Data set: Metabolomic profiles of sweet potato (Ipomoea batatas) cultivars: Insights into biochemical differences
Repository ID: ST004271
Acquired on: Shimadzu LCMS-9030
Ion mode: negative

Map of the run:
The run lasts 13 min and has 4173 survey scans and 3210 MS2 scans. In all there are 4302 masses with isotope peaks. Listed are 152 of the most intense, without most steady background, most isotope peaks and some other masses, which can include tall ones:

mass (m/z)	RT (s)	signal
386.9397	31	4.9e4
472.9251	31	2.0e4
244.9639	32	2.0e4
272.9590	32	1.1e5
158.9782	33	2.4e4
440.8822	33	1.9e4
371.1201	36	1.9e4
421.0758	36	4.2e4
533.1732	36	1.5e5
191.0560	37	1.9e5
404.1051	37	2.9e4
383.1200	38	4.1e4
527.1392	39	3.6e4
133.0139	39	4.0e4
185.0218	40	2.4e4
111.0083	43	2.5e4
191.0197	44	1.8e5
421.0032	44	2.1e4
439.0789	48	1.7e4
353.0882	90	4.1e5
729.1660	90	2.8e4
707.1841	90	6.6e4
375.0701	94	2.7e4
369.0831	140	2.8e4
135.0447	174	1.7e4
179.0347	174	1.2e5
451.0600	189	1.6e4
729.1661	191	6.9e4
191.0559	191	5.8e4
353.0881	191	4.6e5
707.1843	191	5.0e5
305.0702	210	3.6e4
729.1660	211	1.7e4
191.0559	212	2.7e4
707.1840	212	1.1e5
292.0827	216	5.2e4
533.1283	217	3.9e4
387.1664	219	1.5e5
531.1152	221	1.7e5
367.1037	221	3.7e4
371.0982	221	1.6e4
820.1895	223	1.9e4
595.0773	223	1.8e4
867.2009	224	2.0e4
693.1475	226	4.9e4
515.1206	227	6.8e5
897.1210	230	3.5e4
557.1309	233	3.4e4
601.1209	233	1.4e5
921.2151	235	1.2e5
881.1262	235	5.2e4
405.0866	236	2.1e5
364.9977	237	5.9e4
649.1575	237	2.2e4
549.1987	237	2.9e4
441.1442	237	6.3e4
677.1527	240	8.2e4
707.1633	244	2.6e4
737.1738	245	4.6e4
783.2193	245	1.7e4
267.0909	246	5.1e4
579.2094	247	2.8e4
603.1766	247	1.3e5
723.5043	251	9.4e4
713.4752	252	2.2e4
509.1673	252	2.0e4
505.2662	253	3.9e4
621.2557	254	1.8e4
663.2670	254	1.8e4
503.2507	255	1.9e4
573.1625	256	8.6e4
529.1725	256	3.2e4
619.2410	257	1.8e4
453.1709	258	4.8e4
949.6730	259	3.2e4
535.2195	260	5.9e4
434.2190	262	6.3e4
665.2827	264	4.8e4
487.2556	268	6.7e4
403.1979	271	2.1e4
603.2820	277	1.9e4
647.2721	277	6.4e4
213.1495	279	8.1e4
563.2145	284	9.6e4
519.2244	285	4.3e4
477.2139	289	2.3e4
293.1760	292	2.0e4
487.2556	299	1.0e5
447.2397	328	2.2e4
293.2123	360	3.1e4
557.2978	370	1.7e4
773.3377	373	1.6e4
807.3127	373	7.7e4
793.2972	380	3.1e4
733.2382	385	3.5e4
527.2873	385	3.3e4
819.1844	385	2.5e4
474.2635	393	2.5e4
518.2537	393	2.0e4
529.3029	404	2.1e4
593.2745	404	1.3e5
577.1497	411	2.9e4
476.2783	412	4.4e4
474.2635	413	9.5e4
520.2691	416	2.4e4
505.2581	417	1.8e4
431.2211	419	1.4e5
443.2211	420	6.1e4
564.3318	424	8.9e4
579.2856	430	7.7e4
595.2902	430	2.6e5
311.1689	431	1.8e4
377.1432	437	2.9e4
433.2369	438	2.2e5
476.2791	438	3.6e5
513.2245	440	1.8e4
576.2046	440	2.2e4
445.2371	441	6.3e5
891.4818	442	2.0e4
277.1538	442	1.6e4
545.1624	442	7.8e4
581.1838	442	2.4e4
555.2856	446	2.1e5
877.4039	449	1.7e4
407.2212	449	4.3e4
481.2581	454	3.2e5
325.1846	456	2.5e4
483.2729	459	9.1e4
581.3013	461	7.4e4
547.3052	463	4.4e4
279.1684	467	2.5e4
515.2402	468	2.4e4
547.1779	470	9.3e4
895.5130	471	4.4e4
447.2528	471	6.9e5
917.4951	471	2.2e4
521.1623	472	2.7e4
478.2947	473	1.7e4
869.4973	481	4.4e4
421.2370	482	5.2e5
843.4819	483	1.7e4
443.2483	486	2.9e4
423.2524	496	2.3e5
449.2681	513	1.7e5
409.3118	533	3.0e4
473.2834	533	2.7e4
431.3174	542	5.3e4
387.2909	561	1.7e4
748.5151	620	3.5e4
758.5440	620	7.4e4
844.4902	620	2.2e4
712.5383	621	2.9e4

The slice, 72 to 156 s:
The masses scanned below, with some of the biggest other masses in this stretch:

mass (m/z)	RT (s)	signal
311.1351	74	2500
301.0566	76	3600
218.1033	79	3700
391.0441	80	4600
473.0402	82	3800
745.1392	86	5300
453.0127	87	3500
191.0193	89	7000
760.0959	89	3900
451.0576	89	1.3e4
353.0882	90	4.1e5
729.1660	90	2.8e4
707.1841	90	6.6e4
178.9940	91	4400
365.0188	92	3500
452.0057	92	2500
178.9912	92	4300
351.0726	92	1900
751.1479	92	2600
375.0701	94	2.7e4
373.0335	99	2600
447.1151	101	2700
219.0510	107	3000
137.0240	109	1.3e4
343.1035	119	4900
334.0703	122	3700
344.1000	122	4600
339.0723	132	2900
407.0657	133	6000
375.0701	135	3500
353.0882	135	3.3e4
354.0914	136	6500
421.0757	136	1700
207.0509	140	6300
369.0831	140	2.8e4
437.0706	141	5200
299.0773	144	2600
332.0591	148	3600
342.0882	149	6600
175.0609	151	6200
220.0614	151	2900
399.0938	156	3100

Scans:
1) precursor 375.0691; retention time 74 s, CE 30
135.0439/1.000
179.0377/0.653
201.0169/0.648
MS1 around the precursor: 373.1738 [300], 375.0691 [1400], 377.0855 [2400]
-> Ion formula C16H16NaO9-; adduct and structure open. Another ion of the same compound would help confirm this.

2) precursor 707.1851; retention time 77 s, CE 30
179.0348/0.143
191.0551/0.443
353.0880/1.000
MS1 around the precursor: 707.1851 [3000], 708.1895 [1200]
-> Ion formula C32H35O18-; adduct and structure open.
Peak assignments:
179.0348 = C9H7O4-
191.0551 = C7H11O6-
353.0880 = C16H17O9-

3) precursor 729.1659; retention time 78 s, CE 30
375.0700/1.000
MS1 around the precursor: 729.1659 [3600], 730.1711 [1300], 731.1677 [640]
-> Ion formula C32H34NaO18-; adduct and structure open. Another ion of the same compound would help confirm this.

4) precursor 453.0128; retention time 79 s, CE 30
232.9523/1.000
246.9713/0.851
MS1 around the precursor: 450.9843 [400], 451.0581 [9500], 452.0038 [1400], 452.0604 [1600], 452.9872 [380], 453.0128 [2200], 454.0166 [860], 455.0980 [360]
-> Reads as inorganic or metal-containing ion. A better scan would help confirm this.

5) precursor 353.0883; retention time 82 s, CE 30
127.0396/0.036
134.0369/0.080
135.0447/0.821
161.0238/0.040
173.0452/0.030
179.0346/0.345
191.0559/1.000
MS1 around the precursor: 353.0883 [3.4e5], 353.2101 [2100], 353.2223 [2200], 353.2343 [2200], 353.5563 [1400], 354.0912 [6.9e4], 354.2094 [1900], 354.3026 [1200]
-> Chlorogenic Acid, C16H18O9, [M-H]-, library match (level 2). SMILES O=C(C=Cc1ccc(O)c(O)c1)OC1CC(O)(C(=O)O)CC(O)C1O. (Organic oxygen compounds / Organooxygen compounds).
Peak assignments:
127.0396 = C6H7O3-
135.0447 = C8H7O2- from *C=Cc1ccc(O)c(O)c1
161.0238 = C9H5O3- from *C(=O)C=Cc1ccc(O)c(O)c1
173.0452 = C7H9O5- from *C1CC(O)(C(=O)O)CC(O)C1O
179.0346 = C9H7O4- caffeate
191.0559 = C7H11O6- quinate

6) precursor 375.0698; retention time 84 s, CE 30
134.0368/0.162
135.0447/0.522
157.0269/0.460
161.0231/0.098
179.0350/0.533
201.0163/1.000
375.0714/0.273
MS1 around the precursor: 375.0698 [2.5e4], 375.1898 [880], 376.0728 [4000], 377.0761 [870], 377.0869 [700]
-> Appears at about the same time as scan 5, and together they fit one molecule, C16H18O9, as [M-H]- there and [M+Na-2H]- here. [M+Na-2H]- of C16H18O9, probably Chlorogenic Acid, O=C(C=Cc1ccc(O)c(O)c1)OC1CC(O)(C(=O)O)CC(O)C1O. Likely class: Cinnamic acids and derivatives. Another ion of the same compound would help confirm this.
Peak assignments:
134.0368 = C8H6O2-•
135.0447 = C8H7O2- from *C=Cc1ccc(O)c(O)c1
157.0269 = C8H6NaO2-
179.0350 = C9H7O4- caffeate
201.0163 = C9H6NaO4-
375.0714 = precursor

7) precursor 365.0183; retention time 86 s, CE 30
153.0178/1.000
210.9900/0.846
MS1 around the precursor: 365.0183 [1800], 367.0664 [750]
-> Ion formula C12H13O11S-; adduct and structure open. A better scan would help confirm this.

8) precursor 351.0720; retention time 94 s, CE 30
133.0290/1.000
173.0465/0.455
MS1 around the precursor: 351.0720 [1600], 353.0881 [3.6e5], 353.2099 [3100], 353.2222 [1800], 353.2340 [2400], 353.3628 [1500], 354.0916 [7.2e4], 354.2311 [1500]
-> Best ion formula, uncertain: C16H15O9-. A better scan would help confirm this.
Candidates for C16H16O9 [M-H]-, with the chance of each:
Chlorogenoquinone (Not validated), O=C(C=CC1=CC(=O)C(=O)C=C1)OC1CC(O)(C(=O)O)CC(O)C1O (0.23)
none of these (0.77)
Peak assignments:
133.0290 = C8H5O2-

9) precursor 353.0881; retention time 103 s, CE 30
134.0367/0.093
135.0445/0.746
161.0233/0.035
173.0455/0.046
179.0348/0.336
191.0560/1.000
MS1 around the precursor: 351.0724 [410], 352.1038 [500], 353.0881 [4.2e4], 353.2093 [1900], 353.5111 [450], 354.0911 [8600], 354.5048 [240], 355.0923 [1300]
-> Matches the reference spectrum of Chlorogenic Acid. Formula C16H18O9, ion [M-H]-, structure O=C(C=Cc1ccc(O)c(O)c1)OC1CC(O)(C(=O)O)CC(O)C1O. (Organic oxygen compounds > Organooxygen compounds).
Peak assignments:
135.0445 = C8H7O2- from *C=Cc1ccc(O)c(O)c1
161.0233 = C9H5O3- from *C(=O)C=Cc1ccc(O)c(O)c1
173.0455 = C7H9O5- from *C1CC(O)(C(=O)O)CC(O)C1O
179.0348 = C9H7O4- caffeate
191.0560 = C7H11O6- quinate

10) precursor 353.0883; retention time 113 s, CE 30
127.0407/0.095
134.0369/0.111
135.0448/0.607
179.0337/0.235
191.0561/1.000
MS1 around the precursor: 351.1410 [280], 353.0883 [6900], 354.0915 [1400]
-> Level 2: Chlorogenic Acid | C16H18O9 | [M-H]- | c1(O)ccc(C=CC(=O)OC2CC(O)(C(=O)O)CC(O)C2O)cc1O. Class: Organic oxygen compounds > Organooxygen compounds.
Peak assignments:
127.0407 = C6H7O3-
134.0369 = C8H6O2-•
135.0448 = C8H7O2- from *C=Cc1ccc(O)c(O)c1
179.0337 = C9H7O4- caffeate
191.0561 = C7H11O6- quinate

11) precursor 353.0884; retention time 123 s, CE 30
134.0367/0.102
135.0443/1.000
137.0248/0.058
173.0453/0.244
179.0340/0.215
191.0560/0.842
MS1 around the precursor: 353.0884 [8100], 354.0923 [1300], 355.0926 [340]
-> Ion formula C16H17O9-; adduct and structure open. Likely class: Cinnamic acids and derivatives.
Peak assignments:
134.0367 = C8H6O2-•
135.0443 = C8H7O2-
137.0248 = C7H5O3-
173.0453 = C7H9O5-
179.0340 = C9H7O4-
191.0560 = C7H11O6-

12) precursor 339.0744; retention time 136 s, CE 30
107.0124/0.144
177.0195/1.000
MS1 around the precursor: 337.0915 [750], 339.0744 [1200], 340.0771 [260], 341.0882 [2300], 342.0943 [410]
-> C15H15O9-; most likely C15H16O9 as [M-H]-. No structure assigned. Likely class: Coumarins and derivatives. A better scan would help confirm this.
Candidates for C15H16O9 [M-H]-, with the chance of each:
Esculin, O=c1ccc2cc(OC3OC(CO)C(O)C(O)C3O)c(O)cc2o1 (0.44)
Daphnin, O=c1ccc2ccc(OC3OC(CO)C(O)C(O)C3O)c(O)c2o1 (0.05)
O=c1ccc2c(O)cc(OC3OC(CO)C(O)C(O)C3O)cc2o1 (0.05)
none of these (0.46)
Peak assignments:
177.0195 = C9H5O4-

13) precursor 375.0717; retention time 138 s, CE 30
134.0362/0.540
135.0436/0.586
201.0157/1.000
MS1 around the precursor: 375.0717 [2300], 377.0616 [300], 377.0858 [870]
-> [M+Na-2H]- of C16H18O9, probably Chlorogenic Acid, O=C(C=Cc1ccc(O)c(O)c1)OC1CC(O)(C(=O)O)CC(O)C1O. Likely class: Cinnamic acids and derivatives. Another ion of the same compound would help confirm this.
Peak assignments:
134.0362 = C8H6O2-•
201.0157 = C9H6NaO4-

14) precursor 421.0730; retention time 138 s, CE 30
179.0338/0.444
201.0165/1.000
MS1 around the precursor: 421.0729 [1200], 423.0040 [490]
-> Best ion formula, uncertain: C17H18NaO11-. Another ion of the same compound would help confirm this.
Peak assignments:
179.0338 = C9H7O4-
201.0165 = C9H6NaO4-

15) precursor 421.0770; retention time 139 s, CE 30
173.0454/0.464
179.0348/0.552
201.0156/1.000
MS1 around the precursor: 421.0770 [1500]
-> Best ion formula, uncertain: C17H18NaO11-. Another ion of the same compound would help confirm this.
Peak assignments:
173.0454 = C7H9O5-
179.0348 = C9H7O4-
201.0156 = C9H6NaO4-

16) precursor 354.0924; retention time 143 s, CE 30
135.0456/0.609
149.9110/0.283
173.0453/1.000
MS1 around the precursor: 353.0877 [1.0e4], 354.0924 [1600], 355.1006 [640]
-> [M-H]- of C16H18O9; probably Chlorogenic Acid, O=C(C=Cc1ccc(O)c(O)c1)OC1CC(O)(C(=O)O)CC(O)C1O or a near isomer. Likely class: Cinnamic acids and derivatives. What was isolated is the M+1 isotope of that ion.

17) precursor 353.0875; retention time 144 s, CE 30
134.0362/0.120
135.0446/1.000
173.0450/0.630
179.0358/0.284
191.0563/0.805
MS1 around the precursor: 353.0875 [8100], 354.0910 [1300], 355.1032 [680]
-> Ion formula C16H17O9-; adduct and structure open. Likely class: Cinnamic acids and derivatives.
Peak assignments:
134.0362 = C8H6O2-•
135.0446 = C8H7O2-
173.0450 = C7H9O5-
179.0358 = C9H7O4-
191.0563 = C7H11O6-

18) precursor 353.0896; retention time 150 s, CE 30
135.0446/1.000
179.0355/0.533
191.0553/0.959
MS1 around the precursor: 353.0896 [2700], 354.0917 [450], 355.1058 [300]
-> [M-H]- of C16H18O9, probably Chlorogenic Acid, O=C(C=Cc1ccc(O)c(O)c1)OC1CC(O)(C(=O)O)CC(O)C1O. Likely class: Cinnamic acids and derivatives.
Candidates for C16H18O9 [M-H]-, with the chance of each:
Chlorogenic Acid, O=C(C=Cc1ccc(O)c(O)c1)OC1CC(O)(C(=O)O)CC(O)C1O (0.86)
Cryptochlorogenic acid, O=C(C=Cc1ccc(O)c(O)c1)OC1C(O)CC(O)(C(=O)O)CC1O (0.04)
none of these (0.10)
Peak assignments:
135.0446 = C8H7O2- from *C=Cc1ccc(O)c(O)c1
179.0355 = C9H7O4- caffeate
191.0553 = C7H11O6- quinate

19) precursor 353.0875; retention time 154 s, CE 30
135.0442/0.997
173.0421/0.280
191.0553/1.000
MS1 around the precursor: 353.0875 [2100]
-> [M-H]- of C16H18O9: Chlorogenic Acid, O=C(C=Cc1ccc(O)c(O)c1)OC1CC(O)(C(=O)O)CC(O)C1O, or an isomer much like it.
Candidates for C16H18O9 [M-H]-, with the chance of each:
Chlorogenic Acid, O=C(C=Cc1ccc(O)c(O)c1)OC1CC(O)(C(=O)O)CC(O)C1O (0.46)
Cryptochlorogenic acid, O=C(C=Cc1ccc(O)c(O)c1)OC1C(O)CC(O)(C(=O)O)CC1O (0.12)
none of these (0.42)
Peak assignments:
135.0442 = C8H7O2-
191.0553 = C7H11O6-

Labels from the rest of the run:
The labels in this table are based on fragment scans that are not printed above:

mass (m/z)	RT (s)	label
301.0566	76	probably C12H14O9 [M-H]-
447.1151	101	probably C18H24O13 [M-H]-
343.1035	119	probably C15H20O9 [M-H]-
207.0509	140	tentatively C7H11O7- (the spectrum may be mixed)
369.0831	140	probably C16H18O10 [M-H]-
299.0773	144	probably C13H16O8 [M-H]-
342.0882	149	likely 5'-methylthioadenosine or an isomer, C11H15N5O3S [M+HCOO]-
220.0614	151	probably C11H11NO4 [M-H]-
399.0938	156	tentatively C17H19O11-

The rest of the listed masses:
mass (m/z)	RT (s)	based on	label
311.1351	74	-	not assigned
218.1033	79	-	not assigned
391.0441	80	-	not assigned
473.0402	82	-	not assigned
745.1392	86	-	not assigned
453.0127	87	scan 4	probably an inorganic or metal-containing ion
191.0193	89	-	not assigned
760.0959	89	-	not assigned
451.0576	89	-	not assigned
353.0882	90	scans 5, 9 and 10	putatively Chlorogenic Acid, C16H18O9 [M-H]-
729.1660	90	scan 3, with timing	probably [2M+Na-2H]- of the molecule that gives 353.0882 (putatively Chlorogenic Acid)
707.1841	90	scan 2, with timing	probably [2M-H]- of the molecule that gives 353.0882 (putatively Chlorogenic Acid)
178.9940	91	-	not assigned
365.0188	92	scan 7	probably C12H13O11S-
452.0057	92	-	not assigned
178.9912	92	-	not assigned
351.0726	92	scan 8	tentatively C16H15O9-
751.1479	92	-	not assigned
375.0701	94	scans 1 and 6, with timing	probably [M+Na-2H]- of the molecule that gives 353.0882 (putatively Chlorogenic Acid)
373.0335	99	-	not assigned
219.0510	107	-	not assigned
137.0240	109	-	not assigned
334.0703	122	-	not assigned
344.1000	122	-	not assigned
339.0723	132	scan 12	probably C15H16O9 [M-H]-
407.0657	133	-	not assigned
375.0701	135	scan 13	likely Chlorogenic Acid, C16H18O9 [M+Na-2H]-
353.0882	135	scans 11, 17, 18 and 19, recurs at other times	likely Chlorogenic Acid, C16H18O9 [M-H]- (perhaps background, or a peak's tail)
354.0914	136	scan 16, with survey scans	probably an isotope peak of 353.0882
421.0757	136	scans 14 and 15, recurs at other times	tentatively C17H18NaO11- (perhaps background, or a peak's tail)
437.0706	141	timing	probably [M-H+HCOONa]- of the molecule that gives 369.0831 (C16H18O10)
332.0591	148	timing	probably [M+Cl]- of the molecule that gives 342.0882 (likely 5'-methylthioadenosine or an isomer)
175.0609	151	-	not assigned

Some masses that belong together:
- At 90 s, 4 masses probably come from one molecule, putatively Chlorogenic Acid (C16H18O9): 353.0882 [M-H]-, 375.0701 [M+Na-2H]-, 707.1841 [2M-H]- and 729.1660 [2M+Na-2H]-.
- At 140 s, 2 masses probably come from one molecule, C16H18O10: 369.0831 [M-H]- and 437.0706 [M-H+HCOONa]-.
- At 149 s, 2 masses probably come from one molecule, likely 5'-methylthioadenosine or an isomer (C11H15N5O3S): 342.0882 [M+HCOO]- and 332.0591 [M+Cl]-.